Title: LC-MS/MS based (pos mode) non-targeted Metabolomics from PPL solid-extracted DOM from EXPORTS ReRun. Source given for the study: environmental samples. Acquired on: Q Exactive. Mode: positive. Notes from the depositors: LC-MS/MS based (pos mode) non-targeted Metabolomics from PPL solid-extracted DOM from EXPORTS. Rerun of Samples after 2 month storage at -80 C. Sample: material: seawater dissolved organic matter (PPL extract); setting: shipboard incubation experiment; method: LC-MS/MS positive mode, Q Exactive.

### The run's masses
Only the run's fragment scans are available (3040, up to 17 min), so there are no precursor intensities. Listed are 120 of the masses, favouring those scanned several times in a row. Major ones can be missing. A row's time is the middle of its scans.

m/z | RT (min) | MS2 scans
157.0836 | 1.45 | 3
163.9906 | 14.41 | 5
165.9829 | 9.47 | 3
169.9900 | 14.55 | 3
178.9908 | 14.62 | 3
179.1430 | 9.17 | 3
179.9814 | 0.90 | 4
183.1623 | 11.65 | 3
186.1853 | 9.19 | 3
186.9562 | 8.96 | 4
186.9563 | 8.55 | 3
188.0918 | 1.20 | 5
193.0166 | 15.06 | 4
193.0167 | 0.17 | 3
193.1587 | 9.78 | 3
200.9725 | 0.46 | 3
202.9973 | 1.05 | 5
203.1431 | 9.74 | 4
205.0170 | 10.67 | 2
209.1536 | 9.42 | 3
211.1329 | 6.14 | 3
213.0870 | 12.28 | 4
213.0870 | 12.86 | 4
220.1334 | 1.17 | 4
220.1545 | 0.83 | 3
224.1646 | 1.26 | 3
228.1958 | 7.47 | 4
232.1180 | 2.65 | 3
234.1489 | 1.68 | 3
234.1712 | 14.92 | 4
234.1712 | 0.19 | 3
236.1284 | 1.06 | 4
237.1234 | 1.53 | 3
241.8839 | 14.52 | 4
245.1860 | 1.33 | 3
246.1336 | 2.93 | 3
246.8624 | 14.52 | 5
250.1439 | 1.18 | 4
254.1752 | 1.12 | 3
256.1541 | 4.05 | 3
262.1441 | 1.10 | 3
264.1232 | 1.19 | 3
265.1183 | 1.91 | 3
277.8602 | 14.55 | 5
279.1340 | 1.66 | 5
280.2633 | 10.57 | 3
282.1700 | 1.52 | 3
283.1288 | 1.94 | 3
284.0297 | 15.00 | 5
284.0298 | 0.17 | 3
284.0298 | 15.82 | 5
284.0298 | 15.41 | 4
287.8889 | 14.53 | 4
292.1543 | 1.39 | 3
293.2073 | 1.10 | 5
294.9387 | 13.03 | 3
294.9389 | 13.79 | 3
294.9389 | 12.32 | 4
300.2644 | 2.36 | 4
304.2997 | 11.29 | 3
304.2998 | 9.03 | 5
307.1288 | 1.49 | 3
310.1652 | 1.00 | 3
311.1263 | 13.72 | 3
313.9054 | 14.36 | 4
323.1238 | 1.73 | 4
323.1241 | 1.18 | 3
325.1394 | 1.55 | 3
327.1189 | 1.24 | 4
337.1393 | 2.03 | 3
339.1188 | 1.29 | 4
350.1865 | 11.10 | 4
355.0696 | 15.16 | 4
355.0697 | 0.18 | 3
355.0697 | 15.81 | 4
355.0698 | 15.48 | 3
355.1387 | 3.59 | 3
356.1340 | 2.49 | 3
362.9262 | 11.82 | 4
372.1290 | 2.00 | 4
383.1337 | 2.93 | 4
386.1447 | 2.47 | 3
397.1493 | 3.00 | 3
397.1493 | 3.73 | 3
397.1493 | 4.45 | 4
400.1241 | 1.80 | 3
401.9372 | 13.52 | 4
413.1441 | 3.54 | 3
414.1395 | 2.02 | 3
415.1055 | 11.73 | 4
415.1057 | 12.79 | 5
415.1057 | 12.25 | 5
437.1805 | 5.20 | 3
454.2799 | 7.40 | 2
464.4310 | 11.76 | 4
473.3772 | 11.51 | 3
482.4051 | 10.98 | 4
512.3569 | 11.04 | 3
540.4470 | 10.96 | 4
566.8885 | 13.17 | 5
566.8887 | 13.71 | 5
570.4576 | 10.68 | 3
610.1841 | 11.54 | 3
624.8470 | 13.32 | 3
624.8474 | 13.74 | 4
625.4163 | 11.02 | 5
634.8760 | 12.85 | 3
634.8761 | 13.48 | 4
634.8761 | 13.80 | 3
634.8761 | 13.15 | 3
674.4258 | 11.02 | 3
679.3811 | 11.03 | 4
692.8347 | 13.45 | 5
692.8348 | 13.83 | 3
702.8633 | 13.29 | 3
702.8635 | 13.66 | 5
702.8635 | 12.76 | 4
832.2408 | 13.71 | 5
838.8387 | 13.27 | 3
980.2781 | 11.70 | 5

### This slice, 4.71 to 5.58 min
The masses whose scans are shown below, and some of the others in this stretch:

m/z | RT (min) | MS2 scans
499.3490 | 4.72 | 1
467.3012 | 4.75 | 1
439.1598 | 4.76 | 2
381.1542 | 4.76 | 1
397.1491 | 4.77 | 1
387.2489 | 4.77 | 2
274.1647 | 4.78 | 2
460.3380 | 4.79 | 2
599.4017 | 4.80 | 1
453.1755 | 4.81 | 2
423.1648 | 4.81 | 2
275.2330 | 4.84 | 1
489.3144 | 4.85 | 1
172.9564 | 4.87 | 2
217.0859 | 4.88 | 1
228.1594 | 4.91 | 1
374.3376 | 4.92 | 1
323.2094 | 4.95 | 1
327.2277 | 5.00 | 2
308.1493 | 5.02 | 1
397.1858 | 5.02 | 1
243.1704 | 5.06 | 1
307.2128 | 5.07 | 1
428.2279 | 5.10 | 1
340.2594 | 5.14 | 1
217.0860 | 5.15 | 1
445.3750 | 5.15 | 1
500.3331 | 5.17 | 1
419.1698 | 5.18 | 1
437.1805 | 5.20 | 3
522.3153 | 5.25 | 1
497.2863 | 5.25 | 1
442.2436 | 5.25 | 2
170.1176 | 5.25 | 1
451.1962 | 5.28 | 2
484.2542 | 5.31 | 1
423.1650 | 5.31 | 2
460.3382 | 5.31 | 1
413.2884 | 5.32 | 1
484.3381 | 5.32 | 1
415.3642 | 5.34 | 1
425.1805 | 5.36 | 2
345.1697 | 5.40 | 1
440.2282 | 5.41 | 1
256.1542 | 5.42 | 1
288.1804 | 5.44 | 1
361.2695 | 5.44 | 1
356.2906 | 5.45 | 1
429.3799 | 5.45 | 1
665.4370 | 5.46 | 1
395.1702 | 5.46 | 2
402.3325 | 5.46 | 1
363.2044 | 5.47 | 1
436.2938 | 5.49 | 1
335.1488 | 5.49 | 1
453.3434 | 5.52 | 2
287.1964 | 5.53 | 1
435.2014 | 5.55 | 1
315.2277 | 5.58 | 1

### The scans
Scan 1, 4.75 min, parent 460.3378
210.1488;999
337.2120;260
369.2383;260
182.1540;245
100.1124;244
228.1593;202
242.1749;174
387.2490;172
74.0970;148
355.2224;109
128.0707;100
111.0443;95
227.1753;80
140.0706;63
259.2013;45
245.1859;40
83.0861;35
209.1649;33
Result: Ion C23H46N3O6+, likely [M+NH4]+ of C23H42N2O6; structure open.
Assigned peaks: m/z 74.0970 C4H12N+; m/z 100.1124 C6H14N+; m/z 111.0443 C6H7O2+; m/z 128.0707 C6H10NO2+; m/z 140.0706 C7H10NO2+; m/z 182.1540 C11H20NO+; m/z 210.1488 C12H20NO2+; m/z 227.1753 C12H23N2O2+; m/z 228.1593 C12H22NO3+; m/z 242.1749 C13H24NO3+; m/z 245.1859 C12H25N2O3+; m/z 259.2013 C13H27N2O3+; m/z 387.2490 C19H35N2O6+ (loss of C4H11N)

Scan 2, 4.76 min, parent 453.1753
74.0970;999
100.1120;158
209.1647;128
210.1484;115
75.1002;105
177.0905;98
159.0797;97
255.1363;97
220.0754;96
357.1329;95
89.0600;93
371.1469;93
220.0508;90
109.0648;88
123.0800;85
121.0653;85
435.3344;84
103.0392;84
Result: Best ion formula, uncertain: C22H29O10+. Another ion of the same compound would help confirm this. Much of the strong signal is not assigned to this ion.

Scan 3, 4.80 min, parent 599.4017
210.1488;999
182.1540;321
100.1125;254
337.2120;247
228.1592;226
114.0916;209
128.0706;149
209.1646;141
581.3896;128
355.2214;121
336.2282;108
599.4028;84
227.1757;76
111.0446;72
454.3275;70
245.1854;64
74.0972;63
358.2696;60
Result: [M+H]+ of C30H54N4O8; a weak lead is O=C(O)CCCCCNC(=O)CCCCCNC(=O)CCCCCNC(=O)CCCCCNC(=O)CCCCC(=O)O or something close to it.
Ranked candidates for C30H54N4O8 [M+H]+: O=C(O)CCCCCNC(=O)CCCCCNC(=O)CCCCCNC(=O)CCCCCNC(=O)CCCCC(=O)O (0.13); other (0.87)
Assigned peaks: m/z 74.0972 C4H12N+; m/z 100.1125 C6H14N+; m/z 111.0446 C6H7O2+; m/z 114.0916 C6H12NO+; m/z 128.0706 C6H10NO2+; m/z 182.1540 C11H20NO+; m/z 209.1646 C12H21N2O+; m/z 210.1488 C12H20NO2+; m/z 227.1757 C12H23N2O2+; m/z 228.1592 C12H22NO3+; m/z 336.2282 C18H30N3O3+; m/z 337.2120 C18H29N2O4+; m/z 454.3275 C24H44N3O5+; m/z 599.4028 precursor

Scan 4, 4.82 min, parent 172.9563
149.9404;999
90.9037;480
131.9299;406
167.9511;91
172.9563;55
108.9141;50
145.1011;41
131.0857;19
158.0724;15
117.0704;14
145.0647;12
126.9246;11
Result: Reads as inorganic or metal-containing ion.

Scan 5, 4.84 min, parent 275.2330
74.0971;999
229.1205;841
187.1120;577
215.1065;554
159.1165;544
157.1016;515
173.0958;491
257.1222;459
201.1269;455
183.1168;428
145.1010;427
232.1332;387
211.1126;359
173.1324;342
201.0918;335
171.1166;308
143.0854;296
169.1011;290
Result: Small ions: 74.0971 C4H12N+.

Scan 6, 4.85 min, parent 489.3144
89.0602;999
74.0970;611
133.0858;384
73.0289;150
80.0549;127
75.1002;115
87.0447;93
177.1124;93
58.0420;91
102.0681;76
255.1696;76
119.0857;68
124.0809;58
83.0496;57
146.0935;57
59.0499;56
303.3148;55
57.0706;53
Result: Best ion formula, uncertain: C22H46N2NaO8+. Another ion of the same compound would help confirm this.
Assigned peaks: m/z 57.0706 C4H9+; m/z 59.0499 C3H7O+; m/z 73.0289 C3H5O2+; m/z 74.0970 C4H12N+; m/z 83.0496 C5H7O+; m/z 87.0447 C4H7O2+; m/z 89.0602 C4H9O2+; m/z 119.0857 C9H11+; m/z 133.0858 C6H13O3+; m/z 177.1124 C8H17O4+

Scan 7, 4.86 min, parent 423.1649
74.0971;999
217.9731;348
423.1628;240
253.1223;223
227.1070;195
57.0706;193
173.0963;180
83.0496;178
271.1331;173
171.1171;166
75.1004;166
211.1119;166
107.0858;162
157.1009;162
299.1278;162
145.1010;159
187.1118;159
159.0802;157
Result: Best ion formula, uncertain: C21H27O9+.
Assigned peaks: m/z 57.0706 C4H9+; m/z 83.0496 C5H7O+; m/z 107.0858 C8H11+; m/z 145.1010 C11H13+; m/z 157.1009 C12H13+; m/z 159.0802 C11H11O+; m/z 171.1171 C13H15+; m/z 173.0963 C12H13O+; m/z 187.1118 C13H15O+; m/z 211.1119 C15H15O+; m/z 227.1070 C15H15O2+; m/z 253.1223 C17H17O2+; m/z 271.1331 C17H19O3+; m/z 299.1278 C18H19O4+; m/z 423.1628 precursor

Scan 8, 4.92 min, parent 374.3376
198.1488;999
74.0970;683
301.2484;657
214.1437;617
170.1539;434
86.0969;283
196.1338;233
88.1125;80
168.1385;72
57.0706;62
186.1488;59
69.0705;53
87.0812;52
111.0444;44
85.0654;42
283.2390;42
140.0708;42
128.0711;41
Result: Small ions: 170.1539 C10H20NO+, 168.1385 C10H18NO+, 88.1125 C5H14N+, 86.0969 C5H12N+, 74.0970 C4H12N+, 69.0705 C5H9+. Possible markers: 86.0969 (leucine or isoleucine immonium). Tentative formulas, best first: C20H44N3O3+ 0.16.

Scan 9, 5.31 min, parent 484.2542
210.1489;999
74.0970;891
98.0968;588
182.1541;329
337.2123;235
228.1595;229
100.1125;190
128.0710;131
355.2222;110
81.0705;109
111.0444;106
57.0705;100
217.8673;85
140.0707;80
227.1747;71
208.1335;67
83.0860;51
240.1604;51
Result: Best ion formula, uncertain: C24H38NO9+. The call may need more than this one scan.
Assigned peaks: m/z 57.0705 C4H9+; m/z 81.0705 C6H9+; m/z 83.0860 C6H11+; m/z 111.0444 C6H7O2+; m/z 182.1541 C11H20NO+; m/z 208.1335 C12H18NO2+; m/z 210.1489 C12H20NO2+; m/z 228.1595 C12H22NO3+; m/z 240.1604 C13H22NO3+

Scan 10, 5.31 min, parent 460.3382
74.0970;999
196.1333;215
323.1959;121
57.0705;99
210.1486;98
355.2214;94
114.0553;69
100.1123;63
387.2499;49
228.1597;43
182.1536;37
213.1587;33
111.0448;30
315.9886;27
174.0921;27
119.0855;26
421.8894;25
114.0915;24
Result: Ion C23H46N3O6+, likely [M+NH4]+ of C23H42N2O6; structure open. A better scan would help confirm this.
Assigned peaks: m/z 57.0705 C4H9+; m/z 74.0970 C4H12N+; m/z 100.1123 C6H14N+; m/z 114.0553 C5H8NO2+; m/z 196.1333 C11H18NO2+; m/z 210.1486 C12H20NO2+; m/z 228.1597 C12H22NO3+; m/z 387.2499 C19H35N2O6+ (loss of C4H11N)

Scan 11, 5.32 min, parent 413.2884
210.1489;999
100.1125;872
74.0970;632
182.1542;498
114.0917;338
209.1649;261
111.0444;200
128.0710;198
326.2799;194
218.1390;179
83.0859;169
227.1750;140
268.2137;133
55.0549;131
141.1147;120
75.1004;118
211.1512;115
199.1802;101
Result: Small ions: 128.0710 C6H10NO2+, 114.0917 C6H12NO+, 111.0444 C6H7O2+, 100.1125 C6H14N+, 83.0859 C6H11+, 74.0970 C4H12N+.

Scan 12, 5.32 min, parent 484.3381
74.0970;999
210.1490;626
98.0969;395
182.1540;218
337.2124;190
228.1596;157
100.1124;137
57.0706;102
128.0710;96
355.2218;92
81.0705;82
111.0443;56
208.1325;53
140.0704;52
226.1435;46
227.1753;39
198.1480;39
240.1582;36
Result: Best ion formula, uncertain: C25H46N3O6+.
Assigned peaks: m/z 57.0706 C4H9+; m/z 74.0970 C4H12N+; m/z 81.0705 C6H9+; m/z 98.0969 C6H12N+; m/z 100.1124 C6H14N+; m/z 111.0443 C6H7O2+; m/z 128.0710 C6H10NO2+; m/z 140.0704 C7H10NO2+; m/z 182.1540 C11H20NO+; m/z 210.1490 C12H20NO2+; m/z 226.1435 C12H20NO3+; m/z 228.1596 C12H22NO3+; m/z 337.2124 C18H29N2O4+

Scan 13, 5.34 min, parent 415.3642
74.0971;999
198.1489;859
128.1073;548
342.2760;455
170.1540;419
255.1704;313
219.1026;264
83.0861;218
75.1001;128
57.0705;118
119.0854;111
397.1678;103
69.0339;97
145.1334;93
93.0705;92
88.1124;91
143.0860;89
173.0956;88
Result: Small ions: 170.1540 C10H20NO+, 143.0860 C11H11+, 128.1073 C7H14NO+, 119.0854 C9H11+, 93.0705 C7H9+, 88.1124 C5H14N+, 83.0861 C6H11+, 74.0971 C4H12N+, 69.0339 C4H5O+, 57.0705 C4H9+. Tentative formulas, best first: C22H47N4O3+ 0.12.

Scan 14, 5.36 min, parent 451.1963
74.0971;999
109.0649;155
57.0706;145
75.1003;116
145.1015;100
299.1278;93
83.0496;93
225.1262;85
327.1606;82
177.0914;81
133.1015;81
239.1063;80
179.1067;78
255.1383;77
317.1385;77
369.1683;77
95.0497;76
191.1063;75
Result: Best ion formula, uncertain: C23H31O9+. A better scan would help confirm this. Much of the strong signal is not assigned to this ion.

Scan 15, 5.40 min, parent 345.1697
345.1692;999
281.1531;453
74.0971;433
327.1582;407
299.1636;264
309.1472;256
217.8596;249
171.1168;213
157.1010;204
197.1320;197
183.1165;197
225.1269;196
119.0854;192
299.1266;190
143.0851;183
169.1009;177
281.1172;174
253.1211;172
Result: Ion formula C20H25O5+; adduct and structure open.
Assigned peaks: m/z 119.0854 C9H11+; m/z 143.0851 C11H11+; m/z 157.1010 C12H13+; m/z 169.1009 C13H13+; m/z 171.1168 C13H15+; m/z 183.1165 C14H15+; m/z 281.1172 C18H17O3+; m/z 345.1692 precursor

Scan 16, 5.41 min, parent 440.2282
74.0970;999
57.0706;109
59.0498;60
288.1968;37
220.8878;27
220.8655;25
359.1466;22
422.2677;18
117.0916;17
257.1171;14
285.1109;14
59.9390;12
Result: Best ion formula, uncertain: C22H34NO8+.
Assigned peaks: m/z 57.0706 C4H9+; m/z 59.0498 C3H7O+

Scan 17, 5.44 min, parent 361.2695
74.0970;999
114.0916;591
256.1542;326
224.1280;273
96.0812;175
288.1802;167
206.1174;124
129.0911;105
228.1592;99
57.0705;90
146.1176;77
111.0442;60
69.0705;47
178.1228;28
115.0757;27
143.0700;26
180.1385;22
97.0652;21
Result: Best ion formula, uncertain: C18H37N2O5+. Another ion of the same compound would help confirm this.
Assigned peaks: m/z 57.0705 C4H9+; m/z 69.0705 C5H9+; m/z 74.0970 C4H12N+; m/z 96.0812 C6H10N+; m/z 111.0442 C6H7O2+; m/z 114.0916 C6H12NO+; m/z 129.0911 C7H13O2+; m/z 146.1176 C7H16NO2+; m/z 228.1592 C12H22NO3+

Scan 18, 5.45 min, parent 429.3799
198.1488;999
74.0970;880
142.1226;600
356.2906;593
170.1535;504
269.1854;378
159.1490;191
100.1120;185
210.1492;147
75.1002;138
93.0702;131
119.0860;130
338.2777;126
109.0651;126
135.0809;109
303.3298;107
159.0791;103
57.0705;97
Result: Small ions: 142.1226 C8H16NO+, 135.0809 C9H11O+, 119.0860 C9H11+, 109.0651 C7H9O+, 100.1120 C6H14N+, 93.0702 C7H9+, 74.0970 C4H12N+, 57.0705 C4H9+. Tentative formulas, best first: C23H49N4O3+ 0.11.

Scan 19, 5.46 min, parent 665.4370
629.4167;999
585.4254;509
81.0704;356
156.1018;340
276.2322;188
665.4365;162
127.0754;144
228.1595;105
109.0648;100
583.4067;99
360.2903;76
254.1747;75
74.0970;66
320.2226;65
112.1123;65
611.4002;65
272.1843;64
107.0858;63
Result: Losses from the precursor: 2 H2O to 629.4167. Small ions: 156.1018 C8H14NO2+, 127.0754 C7H11O2+, 112.1123 C7H14N+, 109.0648 C7H9O+, 107.0858 C8H11+, 81.0704 C6H9+, 74.0970 C4H12N+.

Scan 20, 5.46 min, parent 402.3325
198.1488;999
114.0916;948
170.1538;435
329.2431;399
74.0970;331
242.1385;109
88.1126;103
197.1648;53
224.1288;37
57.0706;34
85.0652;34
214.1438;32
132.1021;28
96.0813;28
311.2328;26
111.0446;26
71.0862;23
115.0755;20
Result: Small ions: 114.0916 C6H12NO+, 88.1126 C5H14N+, 74.0970 C4H12N+.

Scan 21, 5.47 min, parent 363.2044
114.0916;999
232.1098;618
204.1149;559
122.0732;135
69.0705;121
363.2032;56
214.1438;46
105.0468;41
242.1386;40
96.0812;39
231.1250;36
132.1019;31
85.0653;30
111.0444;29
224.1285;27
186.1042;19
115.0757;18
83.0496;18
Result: Small ions: 114.0916 C6H12NO+, 69.0705 C5H9+.

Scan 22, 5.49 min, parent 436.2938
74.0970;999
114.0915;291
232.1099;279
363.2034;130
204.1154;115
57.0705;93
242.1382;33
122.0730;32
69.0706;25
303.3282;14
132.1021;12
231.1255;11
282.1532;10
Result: Small ions: 114.0915 C6H12NO+, 74.0970 C4H12N+.

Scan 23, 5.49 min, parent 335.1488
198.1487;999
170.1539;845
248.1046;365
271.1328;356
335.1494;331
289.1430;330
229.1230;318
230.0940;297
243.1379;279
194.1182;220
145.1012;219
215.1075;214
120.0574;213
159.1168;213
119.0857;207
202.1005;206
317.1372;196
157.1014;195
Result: Best ion formula, uncertain: C18H23O6+.
Assigned peaks: m/z 119.0857 C9H11+; m/z 120.0574 C8H8O+•; m/z 145.1012 C11H13+; m/z 157.1014 C12H13+; m/z 159.1168 C12H15+; m/z 215.1075 C14H15O2+; m/z 229.1230 C15H17O2+; m/z 230.0940 C14H14O3+•; m/z 243.1379 C16H19O2+ (loss of C2H4O4); m/z 248.1046 C14H16O4+•; m/z 271.1328 C17H19O3+ (loss of CH2O2 + H2O); m/z 335.1494 precursor

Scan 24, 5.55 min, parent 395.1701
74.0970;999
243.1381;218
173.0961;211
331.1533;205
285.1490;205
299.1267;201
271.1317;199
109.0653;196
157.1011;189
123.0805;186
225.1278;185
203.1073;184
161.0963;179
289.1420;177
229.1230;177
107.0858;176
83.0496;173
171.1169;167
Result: Ion C20H27O8+, likely [M+H]+ of C20H26O8; structure open.
Assigned peaks: m/z 83.0496 C5H7O+; m/z 107.0858 C8H11+; m/z 109.0653 C7H9O+; m/z 123.0805 C8H11O+; m/z 157.1011 C12H13+; m/z 161.0963 C11H13O+; m/z 171.1169 C13H15+; m/z 173.0961 C12H13O+; m/z 203.1073 C13H15O2+; m/z 225.1278 C16H17O+; m/z 229.1230 C15H17O2+; m/z 243.1381 C16H19O2+; m/z 285.1490 C18H21O3+

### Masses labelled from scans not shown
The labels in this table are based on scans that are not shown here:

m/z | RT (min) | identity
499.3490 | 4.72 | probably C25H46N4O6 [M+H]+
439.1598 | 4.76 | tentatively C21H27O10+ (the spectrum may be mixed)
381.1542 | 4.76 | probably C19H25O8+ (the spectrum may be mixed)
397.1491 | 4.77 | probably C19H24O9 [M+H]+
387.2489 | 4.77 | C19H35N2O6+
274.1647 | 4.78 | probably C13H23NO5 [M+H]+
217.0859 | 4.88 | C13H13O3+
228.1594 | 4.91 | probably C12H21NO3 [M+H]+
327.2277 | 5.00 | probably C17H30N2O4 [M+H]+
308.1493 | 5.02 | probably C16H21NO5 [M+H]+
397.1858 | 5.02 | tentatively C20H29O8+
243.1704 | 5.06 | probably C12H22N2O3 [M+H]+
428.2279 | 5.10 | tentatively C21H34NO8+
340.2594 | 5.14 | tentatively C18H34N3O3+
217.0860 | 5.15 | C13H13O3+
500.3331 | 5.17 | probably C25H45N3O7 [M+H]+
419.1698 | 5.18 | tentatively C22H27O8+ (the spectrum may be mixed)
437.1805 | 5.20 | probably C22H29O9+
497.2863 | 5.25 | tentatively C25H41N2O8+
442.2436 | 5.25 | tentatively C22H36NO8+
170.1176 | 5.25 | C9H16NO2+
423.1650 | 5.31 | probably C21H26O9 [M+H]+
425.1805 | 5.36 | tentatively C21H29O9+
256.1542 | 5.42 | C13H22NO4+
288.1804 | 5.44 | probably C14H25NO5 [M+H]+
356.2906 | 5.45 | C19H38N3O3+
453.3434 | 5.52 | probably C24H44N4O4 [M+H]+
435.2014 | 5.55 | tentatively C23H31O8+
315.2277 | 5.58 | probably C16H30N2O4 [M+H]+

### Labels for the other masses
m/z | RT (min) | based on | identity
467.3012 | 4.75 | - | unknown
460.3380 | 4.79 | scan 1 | probably C23H42N2O6 [M+NH4]+
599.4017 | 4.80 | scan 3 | tentatively O=C(O)CCCCCNC(=O)CCCCCNC(=O)CCCCCNC(=O)CCCCCNC(=O)CCCCC(=O)O or an isomer, C30H54N4O8 [M+H]+, usually a lab contaminant
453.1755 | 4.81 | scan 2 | tentatively C22H29O10+ (the spectrum may be mixed)
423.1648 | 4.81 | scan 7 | tentatively C21H27O9+
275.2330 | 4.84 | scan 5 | unknown
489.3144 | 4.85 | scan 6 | tentatively C22H46N2NaO8+
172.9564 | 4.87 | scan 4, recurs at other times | probably an inorganic or metal-containing ion (perhaps background, or a peak's tail)
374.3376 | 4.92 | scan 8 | unknown
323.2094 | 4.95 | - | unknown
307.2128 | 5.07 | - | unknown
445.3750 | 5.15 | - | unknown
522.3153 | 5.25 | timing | probably [M+Na]+ of the molecule that gives 500.3331 (C25H45N3O7)
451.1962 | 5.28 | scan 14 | tentatively C23H31O9+ (the spectrum may be mixed)
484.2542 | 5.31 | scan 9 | tentatively C24H38NO9+
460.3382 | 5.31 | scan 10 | probably C23H42N2O6 [M+NH4]+
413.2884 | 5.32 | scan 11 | unknown
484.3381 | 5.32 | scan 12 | tentatively C25H46N3O6+
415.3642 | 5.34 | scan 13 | unknown
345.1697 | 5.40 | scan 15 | C20H25O5+
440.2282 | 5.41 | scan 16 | tentatively C22H34NO8+
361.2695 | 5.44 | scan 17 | tentatively C18H37N2O5+
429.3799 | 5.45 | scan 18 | unknown
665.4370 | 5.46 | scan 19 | unknown
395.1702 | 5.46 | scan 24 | probably C20H26O8 [M+H]+
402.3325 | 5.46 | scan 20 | unknown
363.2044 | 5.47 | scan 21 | unknown
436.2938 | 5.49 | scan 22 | unknown
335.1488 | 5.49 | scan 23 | tentatively C18H23O6+
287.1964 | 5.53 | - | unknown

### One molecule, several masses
- At 5.17 min, 2 masses probably come from one molecule, C25H45N3O7: 500.3331 [M+H]+ and 522.3153 [M+Na]+.